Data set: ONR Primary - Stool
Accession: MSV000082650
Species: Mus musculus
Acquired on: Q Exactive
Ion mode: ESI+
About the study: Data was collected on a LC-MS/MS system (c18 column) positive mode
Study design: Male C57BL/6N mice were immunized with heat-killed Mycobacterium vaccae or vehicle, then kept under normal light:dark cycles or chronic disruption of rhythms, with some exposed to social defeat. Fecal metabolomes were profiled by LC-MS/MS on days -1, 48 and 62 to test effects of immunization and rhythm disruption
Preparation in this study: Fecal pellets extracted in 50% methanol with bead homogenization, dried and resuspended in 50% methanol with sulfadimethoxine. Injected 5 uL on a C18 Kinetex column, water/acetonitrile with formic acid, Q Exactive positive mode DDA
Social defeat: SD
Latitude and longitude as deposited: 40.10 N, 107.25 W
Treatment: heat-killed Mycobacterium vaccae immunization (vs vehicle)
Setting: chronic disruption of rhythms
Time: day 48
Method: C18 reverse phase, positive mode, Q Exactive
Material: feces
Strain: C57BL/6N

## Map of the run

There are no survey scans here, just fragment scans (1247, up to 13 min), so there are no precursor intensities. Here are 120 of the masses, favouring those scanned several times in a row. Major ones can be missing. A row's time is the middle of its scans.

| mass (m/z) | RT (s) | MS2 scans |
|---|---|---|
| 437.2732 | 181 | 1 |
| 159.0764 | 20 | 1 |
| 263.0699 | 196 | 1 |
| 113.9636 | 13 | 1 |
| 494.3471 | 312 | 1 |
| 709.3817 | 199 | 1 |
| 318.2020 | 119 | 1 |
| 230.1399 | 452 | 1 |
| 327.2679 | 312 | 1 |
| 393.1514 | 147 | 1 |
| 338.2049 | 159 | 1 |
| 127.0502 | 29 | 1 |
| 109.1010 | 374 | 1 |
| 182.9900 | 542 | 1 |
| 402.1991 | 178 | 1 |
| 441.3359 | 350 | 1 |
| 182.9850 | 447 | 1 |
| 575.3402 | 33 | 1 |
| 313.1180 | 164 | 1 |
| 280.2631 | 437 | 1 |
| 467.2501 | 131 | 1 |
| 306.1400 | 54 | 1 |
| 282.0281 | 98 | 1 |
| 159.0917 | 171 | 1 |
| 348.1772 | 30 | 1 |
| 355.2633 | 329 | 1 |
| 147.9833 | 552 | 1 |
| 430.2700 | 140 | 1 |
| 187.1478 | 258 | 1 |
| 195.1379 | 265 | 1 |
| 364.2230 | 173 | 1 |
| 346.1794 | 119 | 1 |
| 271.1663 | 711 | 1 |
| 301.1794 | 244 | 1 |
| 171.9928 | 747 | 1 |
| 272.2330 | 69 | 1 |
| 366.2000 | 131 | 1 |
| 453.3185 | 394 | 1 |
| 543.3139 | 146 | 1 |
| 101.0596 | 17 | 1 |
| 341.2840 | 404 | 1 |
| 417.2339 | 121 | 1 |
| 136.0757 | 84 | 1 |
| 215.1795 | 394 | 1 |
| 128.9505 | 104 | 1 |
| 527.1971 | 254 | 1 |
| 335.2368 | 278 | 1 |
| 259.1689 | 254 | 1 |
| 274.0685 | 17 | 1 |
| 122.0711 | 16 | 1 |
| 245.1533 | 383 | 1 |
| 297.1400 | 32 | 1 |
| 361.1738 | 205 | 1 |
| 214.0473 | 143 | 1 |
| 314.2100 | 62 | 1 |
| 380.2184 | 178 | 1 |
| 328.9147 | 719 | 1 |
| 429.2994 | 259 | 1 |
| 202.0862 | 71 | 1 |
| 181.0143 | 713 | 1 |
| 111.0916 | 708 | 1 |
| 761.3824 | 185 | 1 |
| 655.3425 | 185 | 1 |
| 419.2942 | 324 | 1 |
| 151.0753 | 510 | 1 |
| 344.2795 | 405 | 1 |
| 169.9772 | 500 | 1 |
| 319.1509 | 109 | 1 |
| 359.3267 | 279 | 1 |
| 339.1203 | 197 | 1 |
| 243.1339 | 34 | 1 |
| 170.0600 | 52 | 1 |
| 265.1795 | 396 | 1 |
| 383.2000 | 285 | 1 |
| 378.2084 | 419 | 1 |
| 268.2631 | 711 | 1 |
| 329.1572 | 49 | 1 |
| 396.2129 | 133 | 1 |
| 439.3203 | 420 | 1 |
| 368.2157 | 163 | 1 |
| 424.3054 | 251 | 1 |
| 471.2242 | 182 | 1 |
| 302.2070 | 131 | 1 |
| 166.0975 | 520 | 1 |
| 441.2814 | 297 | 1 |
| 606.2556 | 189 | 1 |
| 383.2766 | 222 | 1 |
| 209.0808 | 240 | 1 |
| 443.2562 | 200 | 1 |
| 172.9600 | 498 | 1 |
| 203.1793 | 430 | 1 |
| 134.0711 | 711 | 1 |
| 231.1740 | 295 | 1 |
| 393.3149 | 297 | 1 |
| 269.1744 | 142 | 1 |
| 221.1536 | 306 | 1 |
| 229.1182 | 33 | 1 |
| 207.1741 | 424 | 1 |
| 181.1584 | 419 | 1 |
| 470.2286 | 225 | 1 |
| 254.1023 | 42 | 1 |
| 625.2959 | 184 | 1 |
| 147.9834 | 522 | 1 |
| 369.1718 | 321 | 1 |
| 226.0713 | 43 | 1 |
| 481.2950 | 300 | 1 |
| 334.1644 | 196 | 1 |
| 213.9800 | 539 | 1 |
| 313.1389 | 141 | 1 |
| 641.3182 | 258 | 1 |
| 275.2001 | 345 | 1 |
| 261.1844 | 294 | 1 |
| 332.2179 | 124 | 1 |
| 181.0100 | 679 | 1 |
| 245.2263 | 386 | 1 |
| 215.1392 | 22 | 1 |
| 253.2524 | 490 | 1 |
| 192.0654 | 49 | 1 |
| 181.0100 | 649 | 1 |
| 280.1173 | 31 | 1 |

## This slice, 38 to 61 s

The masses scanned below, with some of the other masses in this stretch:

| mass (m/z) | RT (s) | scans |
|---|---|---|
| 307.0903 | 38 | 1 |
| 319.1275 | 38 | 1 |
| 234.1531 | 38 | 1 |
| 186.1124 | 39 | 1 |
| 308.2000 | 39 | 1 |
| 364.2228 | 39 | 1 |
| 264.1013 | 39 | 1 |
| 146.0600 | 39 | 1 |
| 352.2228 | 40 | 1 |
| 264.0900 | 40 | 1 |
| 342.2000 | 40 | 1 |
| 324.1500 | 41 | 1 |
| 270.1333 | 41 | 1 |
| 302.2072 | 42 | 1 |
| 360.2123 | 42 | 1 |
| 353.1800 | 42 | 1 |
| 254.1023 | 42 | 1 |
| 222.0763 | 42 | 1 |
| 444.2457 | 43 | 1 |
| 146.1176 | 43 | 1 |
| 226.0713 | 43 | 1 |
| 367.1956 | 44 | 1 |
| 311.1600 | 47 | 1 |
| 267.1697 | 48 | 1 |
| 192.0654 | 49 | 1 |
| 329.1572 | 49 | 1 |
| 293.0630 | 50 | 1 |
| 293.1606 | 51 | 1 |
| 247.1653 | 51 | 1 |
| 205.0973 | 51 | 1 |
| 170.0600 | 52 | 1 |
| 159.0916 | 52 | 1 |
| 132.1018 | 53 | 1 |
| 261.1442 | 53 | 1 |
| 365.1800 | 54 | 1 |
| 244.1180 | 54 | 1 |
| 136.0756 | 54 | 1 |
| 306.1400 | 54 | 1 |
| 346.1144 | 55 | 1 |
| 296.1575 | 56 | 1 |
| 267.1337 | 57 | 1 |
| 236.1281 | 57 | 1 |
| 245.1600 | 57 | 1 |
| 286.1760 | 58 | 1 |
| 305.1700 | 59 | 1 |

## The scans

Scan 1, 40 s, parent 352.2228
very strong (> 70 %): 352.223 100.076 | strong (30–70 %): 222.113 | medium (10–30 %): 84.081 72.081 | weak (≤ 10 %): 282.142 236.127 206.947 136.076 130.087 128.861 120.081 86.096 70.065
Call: Fragments: 222.113 C12H16NO3+, 100.076 C5H10NO+, 72.081 C4H10N+. C18H30N3O4+; most likely C18H29N3O4 as [M+H]+. No structure assigned. (p = 0.86). Likely class: Phenols.
Possible structures for C18H29N3O4 [M+H]+ (probability):
- CC(=O)NCCCNCCCCNC(=O)CCc1ccc(O)c(O)c1 (in silico) (0.19)
- not listed (0.81)

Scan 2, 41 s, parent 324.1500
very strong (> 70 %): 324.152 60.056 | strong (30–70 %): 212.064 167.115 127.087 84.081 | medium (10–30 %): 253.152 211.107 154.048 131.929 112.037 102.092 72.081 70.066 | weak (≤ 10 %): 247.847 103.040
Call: Small ions: 127.087 C6H11N2O+, 102.092 C5H12NO+, 84.081 C5H10N+, 72.081 C4H10N+. No confident formula. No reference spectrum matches.

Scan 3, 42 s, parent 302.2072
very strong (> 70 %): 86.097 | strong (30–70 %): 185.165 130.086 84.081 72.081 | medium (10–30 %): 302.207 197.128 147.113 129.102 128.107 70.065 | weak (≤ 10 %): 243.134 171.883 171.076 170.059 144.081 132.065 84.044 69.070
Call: C14H28N3O4+; most likely C14H27N3O4 as [M+H]+. No structure assigned. (p = 0.97)

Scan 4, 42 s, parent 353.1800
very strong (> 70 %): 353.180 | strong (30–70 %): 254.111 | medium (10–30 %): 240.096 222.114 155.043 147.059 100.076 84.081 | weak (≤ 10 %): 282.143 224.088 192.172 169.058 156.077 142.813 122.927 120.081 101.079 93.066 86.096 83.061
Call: C14H26N4NaO5+; most likely C14H26N4O5 as [M+Na]+. No structure assigned. A better scan would help confirm this. (p = 0.76).
Possible structures for C14H26N4O5 [M+Na]+ (probability):
- Asn-Val-Val, CC(C)C(NC(=O)C(NC(=O)C(N)CC(N)=O)C(C)C)C(=O)O (0.47)
- not listed (0.53)

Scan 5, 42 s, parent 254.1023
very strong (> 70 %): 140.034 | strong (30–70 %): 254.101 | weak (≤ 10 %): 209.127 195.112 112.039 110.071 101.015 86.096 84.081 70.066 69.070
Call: Assigned ions: 140.034 C6H6NO3+, 112.039 C5H6NO2+, 86.096 C5H12N+, 84.081 C5H10N+, 70.066 C4H8N+, 69.070 C5H9+. C12H16NO5+; most likely C12H15NO5 as [M+H]+. No structure assigned. (p = 0.93)

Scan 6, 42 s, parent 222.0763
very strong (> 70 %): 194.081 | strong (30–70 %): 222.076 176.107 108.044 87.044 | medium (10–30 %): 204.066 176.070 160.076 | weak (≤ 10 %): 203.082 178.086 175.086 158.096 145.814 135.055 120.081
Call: The ion is C11H12NO4+. (p = 0.99)

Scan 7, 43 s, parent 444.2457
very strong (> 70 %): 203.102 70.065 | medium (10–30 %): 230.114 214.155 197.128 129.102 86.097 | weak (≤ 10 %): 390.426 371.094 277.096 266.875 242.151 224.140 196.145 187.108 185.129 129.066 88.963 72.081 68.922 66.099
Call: C19H34N5O7+; most likely C19H33N5O7 as [M+H]+. No structure assigned. (p = 0.94) Likely class: Polypeptides.

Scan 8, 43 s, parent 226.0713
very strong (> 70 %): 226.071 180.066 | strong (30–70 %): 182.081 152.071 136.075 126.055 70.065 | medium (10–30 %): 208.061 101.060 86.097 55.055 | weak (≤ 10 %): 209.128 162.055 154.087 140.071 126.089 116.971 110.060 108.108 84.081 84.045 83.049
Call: C10H12NO5+; most likely C10H11NO5 as [M+H]+. No structure assigned. (p = 0.77)

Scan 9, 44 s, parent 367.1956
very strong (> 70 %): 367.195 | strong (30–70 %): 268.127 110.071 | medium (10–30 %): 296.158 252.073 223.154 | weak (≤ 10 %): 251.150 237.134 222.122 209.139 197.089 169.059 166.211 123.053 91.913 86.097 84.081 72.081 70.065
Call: C15H28N4NaO5+; most likely C15H28N4O5 as [M+Na]+. No structure assigned. A better scan would help confirm this. (p = 0.79)

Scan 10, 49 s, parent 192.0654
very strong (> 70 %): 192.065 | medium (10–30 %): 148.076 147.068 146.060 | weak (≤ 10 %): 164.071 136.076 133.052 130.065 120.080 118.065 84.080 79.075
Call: Peaks explained: 148.076 C9H10NO+, 146.060 C9H8NO+, 136.076 C8H10NO+, 130.065 C9H8N+, 120.080 C8H10N+, 118.065 C8H8N+. C10H10NO3+; most likely C10H9NO3 as [M+H]+. No structure assigned. (p = 0.96)

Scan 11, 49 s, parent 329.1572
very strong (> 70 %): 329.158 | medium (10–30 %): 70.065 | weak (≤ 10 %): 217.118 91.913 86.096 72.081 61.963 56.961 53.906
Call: Small ions: 86.096 C5H12N+, 72.081 C4H10N+, 70.065 C4H8N+. No confident formula. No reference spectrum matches.

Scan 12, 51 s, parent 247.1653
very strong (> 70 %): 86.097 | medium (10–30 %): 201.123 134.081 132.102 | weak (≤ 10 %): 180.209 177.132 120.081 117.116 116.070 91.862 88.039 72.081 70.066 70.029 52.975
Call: Fragments: 201.123 C9H17N2O3+, 134.081 C5H12NO3+, 132.102 C6H14NO2+, 86.097 C5H12N+. C11H23N2O4+; most likely C11H22N2O4 as [M+H]+. No structure assigned. (p = 0.97). Likely class: Carboxylic acids and derivatives.
Possible structures for C11H22N2O4 [M+H]+ (probability):
- CC(C)CC(N)C(=O)NC(C(=O)O)C(C)CO (in silico) (0.08)
- CCC(C)C(N)C(=O)NC(C(=O)O)C(C)CO (in silico) (0.05)
- not listed (0.87)

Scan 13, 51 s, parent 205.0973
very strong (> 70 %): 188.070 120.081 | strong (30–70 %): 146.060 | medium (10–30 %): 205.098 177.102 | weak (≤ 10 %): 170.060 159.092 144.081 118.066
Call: Peaks explained: 188.070 C11H10NO2+, 146.060 C9H8NO+, 120.081 C8H10N+. The ion is C11H13N2O2+. (p = 1.00).
Possible structures for C11H12N2O2 [M+H]+ (probability):
- O=C1CNC(=O)C(Cc2ccccc2)N1 (0.25)
- not listed (0.75)

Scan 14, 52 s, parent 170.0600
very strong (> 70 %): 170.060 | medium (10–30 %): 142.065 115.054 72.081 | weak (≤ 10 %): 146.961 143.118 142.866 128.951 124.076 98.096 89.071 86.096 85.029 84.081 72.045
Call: Assigned ions: 142.065 C10H8N+, 115.054 C9H7+. The ion is C11H8NO+. May be an in-source fragment. (p = 1.00)

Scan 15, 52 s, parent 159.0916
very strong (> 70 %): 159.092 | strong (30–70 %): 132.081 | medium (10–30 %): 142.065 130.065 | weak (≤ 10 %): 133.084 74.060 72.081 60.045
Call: The ion is C10H11N2+. (p = 0.99)

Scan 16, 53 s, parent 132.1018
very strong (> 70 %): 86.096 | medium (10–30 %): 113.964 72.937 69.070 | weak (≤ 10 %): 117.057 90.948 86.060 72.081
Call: Assigned product ions: 86.096 C5H12N+, 69.070 C5H9+. C6H14NO2+; most likely C6H13NO2 as [M+H]+. No structure assigned. (p = 0.97).
Possible structures for C6H13NO2 [M+H]+ (probability):
- Leucine, CC(C)CC(N)C(=O)O (0.16)
- Isoleucine, CCC(C)C(N)C(=O)O (0.12)
- Norleucine, CCCCC(N)C(=O)O (0.05)
- not listed (0.67)

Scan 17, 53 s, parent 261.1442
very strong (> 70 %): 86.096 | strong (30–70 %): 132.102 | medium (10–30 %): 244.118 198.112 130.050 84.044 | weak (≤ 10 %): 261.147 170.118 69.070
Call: Characteristic ions: 86.096 leucine/isoleucine immonium. Putatively gamma-Glutamylleucine (C11H20N2O5, [M+H]+): CC(C)CC(N=C(O)CCC(N)C(=O)O)C(=O)O A positional isomer or stereoisomer could give the same spectrum. Class: Organic acids and derivatives > Carboxylic acids and derivatives.

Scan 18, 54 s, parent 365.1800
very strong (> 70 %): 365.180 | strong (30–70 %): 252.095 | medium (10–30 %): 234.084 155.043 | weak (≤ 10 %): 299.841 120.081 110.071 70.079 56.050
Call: Assigned product ions: 252.095 C9H15N3NaO4+, 234.084 C9H13N3NaO3+, 155.043 C4H8N2NaO3+. C15H26N4NaO5+; most likely C15H26N4O5 as [M+Na]+. No structure assigned. (p = 0.95)

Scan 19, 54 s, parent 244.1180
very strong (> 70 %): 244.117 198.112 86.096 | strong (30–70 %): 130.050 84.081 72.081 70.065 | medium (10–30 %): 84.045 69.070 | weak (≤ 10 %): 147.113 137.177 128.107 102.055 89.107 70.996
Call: Comes out with scan 17, and the two masses fit one molecule, C11H20N2O5, as [M+H]+ there and [M+H-NH3]+ here. The ion is then C11H18NO5+.

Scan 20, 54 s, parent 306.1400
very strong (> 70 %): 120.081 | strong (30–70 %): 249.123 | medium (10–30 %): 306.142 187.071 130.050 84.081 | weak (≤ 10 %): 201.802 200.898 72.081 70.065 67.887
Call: Small ions: 84.081 C5H10N+, 72.081 C4H10N+, 70.065 C4H8N+. No confident formula. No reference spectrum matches.

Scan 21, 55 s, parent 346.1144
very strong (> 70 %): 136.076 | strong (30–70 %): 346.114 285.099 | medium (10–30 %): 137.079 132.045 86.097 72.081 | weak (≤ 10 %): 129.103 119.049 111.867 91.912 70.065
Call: Formula candidates: C15H16N5O5+, score 0.58. If right, neutral C15H15N5O5, [M+H]+. Assuming C15H16N5O5+: fragments: 285.099 C14H13N4O3+, 136.076 C8H10NO+, 72.081 C4H10N+. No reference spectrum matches.

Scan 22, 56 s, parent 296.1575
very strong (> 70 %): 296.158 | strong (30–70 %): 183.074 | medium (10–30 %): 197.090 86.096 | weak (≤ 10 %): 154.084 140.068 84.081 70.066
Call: Peaks explained: 197.090 C7H14N2NaO3+, 183.074 C6H12N2NaO3+, 86.096 C5H12N+. C12H23N3NaO4+; most likely C12H23N3O4 as [M+Na]+. No structure assigned. (p = 0.71).
Possible structures for C12H23N3O4 [M+Na]+ (probability):
- Leu-Ala-Ala, CC(C)CC(N)C(=O)NC(C)C(=O)NC(C)C(=O)O (0.39)
- Ile-Ala-Ala, CCC(C)C(N)C(=O)NC(C)C(=O)NC(C)C(=O)O (0.08)
- not listed (0.53)

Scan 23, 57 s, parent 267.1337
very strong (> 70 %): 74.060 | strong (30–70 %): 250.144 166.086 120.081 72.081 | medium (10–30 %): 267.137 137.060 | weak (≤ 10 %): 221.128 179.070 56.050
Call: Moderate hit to H-Thr-Phe-OH, CC(O)C(N)C(=O)NC(Cc1ccccc1)C(=O)O; C13H18N2O4 as [M+H]+. The formula is firmer than the structure. Belongs to Carboxylic acids and derivatives.

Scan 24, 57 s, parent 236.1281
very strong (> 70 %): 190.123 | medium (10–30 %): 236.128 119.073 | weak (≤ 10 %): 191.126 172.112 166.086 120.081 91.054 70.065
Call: C13H18NO3+; most likely C13H17NO3 as [M+H]+. No structure assigned. (p = 0.99). Likely class: Carboxylic acids and derivatives.
Possible structures for C13H17NO3 [M+H]+ (probability):
- CC(=O)C(C)NC(Cc1ccccc1)C(=O)O (in silico) (0.19)
- not listed (0.81)

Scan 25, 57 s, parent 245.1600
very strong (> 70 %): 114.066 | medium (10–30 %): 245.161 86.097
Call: Assigned ions: 114.066 C4H8N3O+, 86.097 C5H12N+. C10H21N4O3+; most likely C10H20N4O3 as [M+H]+. No structure assigned. (p = 0.98). Likely class: Carboxylic acids and derivatives.
Possible structures for C10H20N4O3 [M+H]+ (probability):
- CCC(C)C(NC(=O)CN(C)C(=N)N)C(=O)O (0.11)
- CC(C)CC(NC(=O)CN(C)C(=N)N)C(=O)O (0.10)
- not listed (0.79)

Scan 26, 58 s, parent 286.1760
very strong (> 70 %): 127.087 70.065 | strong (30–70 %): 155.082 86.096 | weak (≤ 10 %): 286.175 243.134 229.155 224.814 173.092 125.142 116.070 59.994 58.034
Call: Fragments: 127.087 C6H11N2O+, 86.096 C5H12N+, 70.065 C4H8N+. C13H24N3O4+; most likely C13H23N3O4 as [M+H]+. No structure assigned. (p = 0.97).
Possible structures for C13H23N3O4 [M+H]+ (probability):
- Gly-Pro-Ile, CCC(C)C(NC(=O)C1CCCN1C(=O)CN)C(=O)O (0.15)
- Gly-Pro-Leu, CC(C)CC(NC(=O)C1CCCN1C(=O)CN)C(=O)O (0.10)
- not listed (0.75)

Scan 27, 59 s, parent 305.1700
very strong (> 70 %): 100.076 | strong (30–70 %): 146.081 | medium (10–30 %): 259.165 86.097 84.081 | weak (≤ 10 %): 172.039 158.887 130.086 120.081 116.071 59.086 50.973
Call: C13H25N2O6+; most likely C13H24N2O6 as [M+H]+. No structure assigned. (p = 0.97). Likely class: Carboxylic acids and derivatives.
Possible structures for C13H24N2O6 [M+H]+ (probability):
- CCC(C)C(NC(=O)C(NC(C)C(=O)O)C(C)O)C(=O)O (in silico) (0.05)
- CCC(C)C(NC(=O)C(C)NC(C(=O)O)C(C)O)C(=O)O (in silico) (0.05)
- not listed (0.90)

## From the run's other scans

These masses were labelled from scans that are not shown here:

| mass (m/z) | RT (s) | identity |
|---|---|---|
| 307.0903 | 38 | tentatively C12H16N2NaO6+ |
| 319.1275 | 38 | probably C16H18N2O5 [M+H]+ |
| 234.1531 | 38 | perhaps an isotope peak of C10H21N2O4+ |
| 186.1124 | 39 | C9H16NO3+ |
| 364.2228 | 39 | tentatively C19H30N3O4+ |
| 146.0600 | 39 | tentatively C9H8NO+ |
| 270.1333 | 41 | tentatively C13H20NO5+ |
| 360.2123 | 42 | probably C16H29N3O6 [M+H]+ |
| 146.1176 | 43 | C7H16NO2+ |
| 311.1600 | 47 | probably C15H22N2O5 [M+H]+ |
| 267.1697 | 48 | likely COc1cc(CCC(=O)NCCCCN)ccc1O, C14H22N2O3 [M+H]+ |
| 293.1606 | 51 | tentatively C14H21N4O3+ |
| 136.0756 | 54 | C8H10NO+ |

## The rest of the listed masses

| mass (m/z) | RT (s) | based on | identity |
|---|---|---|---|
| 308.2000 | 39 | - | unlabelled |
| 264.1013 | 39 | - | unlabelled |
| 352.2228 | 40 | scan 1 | probably C18H29N3O4 [M+H]+ |
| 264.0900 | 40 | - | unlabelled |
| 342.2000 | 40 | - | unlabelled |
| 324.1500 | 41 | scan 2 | unlabelled |
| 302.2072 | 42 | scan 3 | probably C14H27N3O4 [M+H]+ |
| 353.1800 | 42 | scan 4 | probably C14H26N4O5 [M+Na]+ |
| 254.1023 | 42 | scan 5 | probably C12H15NO5 [M+H]+ |
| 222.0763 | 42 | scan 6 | C11H12NO4+ |
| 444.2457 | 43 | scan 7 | probably C19H33N5O7 [M+H]+ |
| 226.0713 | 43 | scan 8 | probably C10H11NO5 [M+H]+ |
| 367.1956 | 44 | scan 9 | probably C15H28N4O5 [M+Na]+ |
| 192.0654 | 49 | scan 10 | probably C10H9NO3 [M+H]+ |
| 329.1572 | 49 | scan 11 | unlabelled |
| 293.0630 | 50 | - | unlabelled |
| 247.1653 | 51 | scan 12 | probably C11H22N2O4 [M+H]+ |
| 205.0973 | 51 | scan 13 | C11H13N2O2+ |
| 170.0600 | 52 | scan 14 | C11H8NO+ |
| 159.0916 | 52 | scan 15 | C10H11N2+ |
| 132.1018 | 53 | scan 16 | probably C6H13NO2 [M+H]+ |
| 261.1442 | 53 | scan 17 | putatively gamma-Glutamylleucine or an isomer, C11H20N2O5 [M+H]+ |
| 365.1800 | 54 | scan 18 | probably C15H26N4O5 [M+Na]+ |
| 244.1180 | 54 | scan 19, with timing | probably [M+H-NH3]+ of the molecule that gives 261.1442 (putatively gamma-Glutamylleucine or an isomer) |
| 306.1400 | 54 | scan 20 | unlabelled |
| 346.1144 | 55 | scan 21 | unlabelled |
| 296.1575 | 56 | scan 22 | probably C12H23N3O4 [M+Na]+ |
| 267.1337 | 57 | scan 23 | tentatively H-Thr-Phe-OH or an isomer, C13H18N2O4 [M+H]+ |
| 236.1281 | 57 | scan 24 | probably C13H17NO3 [M+H]+ |
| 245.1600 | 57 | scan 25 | probably C10H20N4O3 [M+H]+ |
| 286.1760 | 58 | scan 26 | probably C13H23N3O4 [M+H]+ |
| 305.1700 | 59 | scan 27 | probably C13H24N2O6 [M+H]+ |

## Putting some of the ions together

- At 53 s, 2 masses probably come from one molecule, putatively gamma-Glutamylleucine or an isomer (C11H20N2O5): 261.1442 [M+H]+ and 244.1180 [M+H-NH3]+.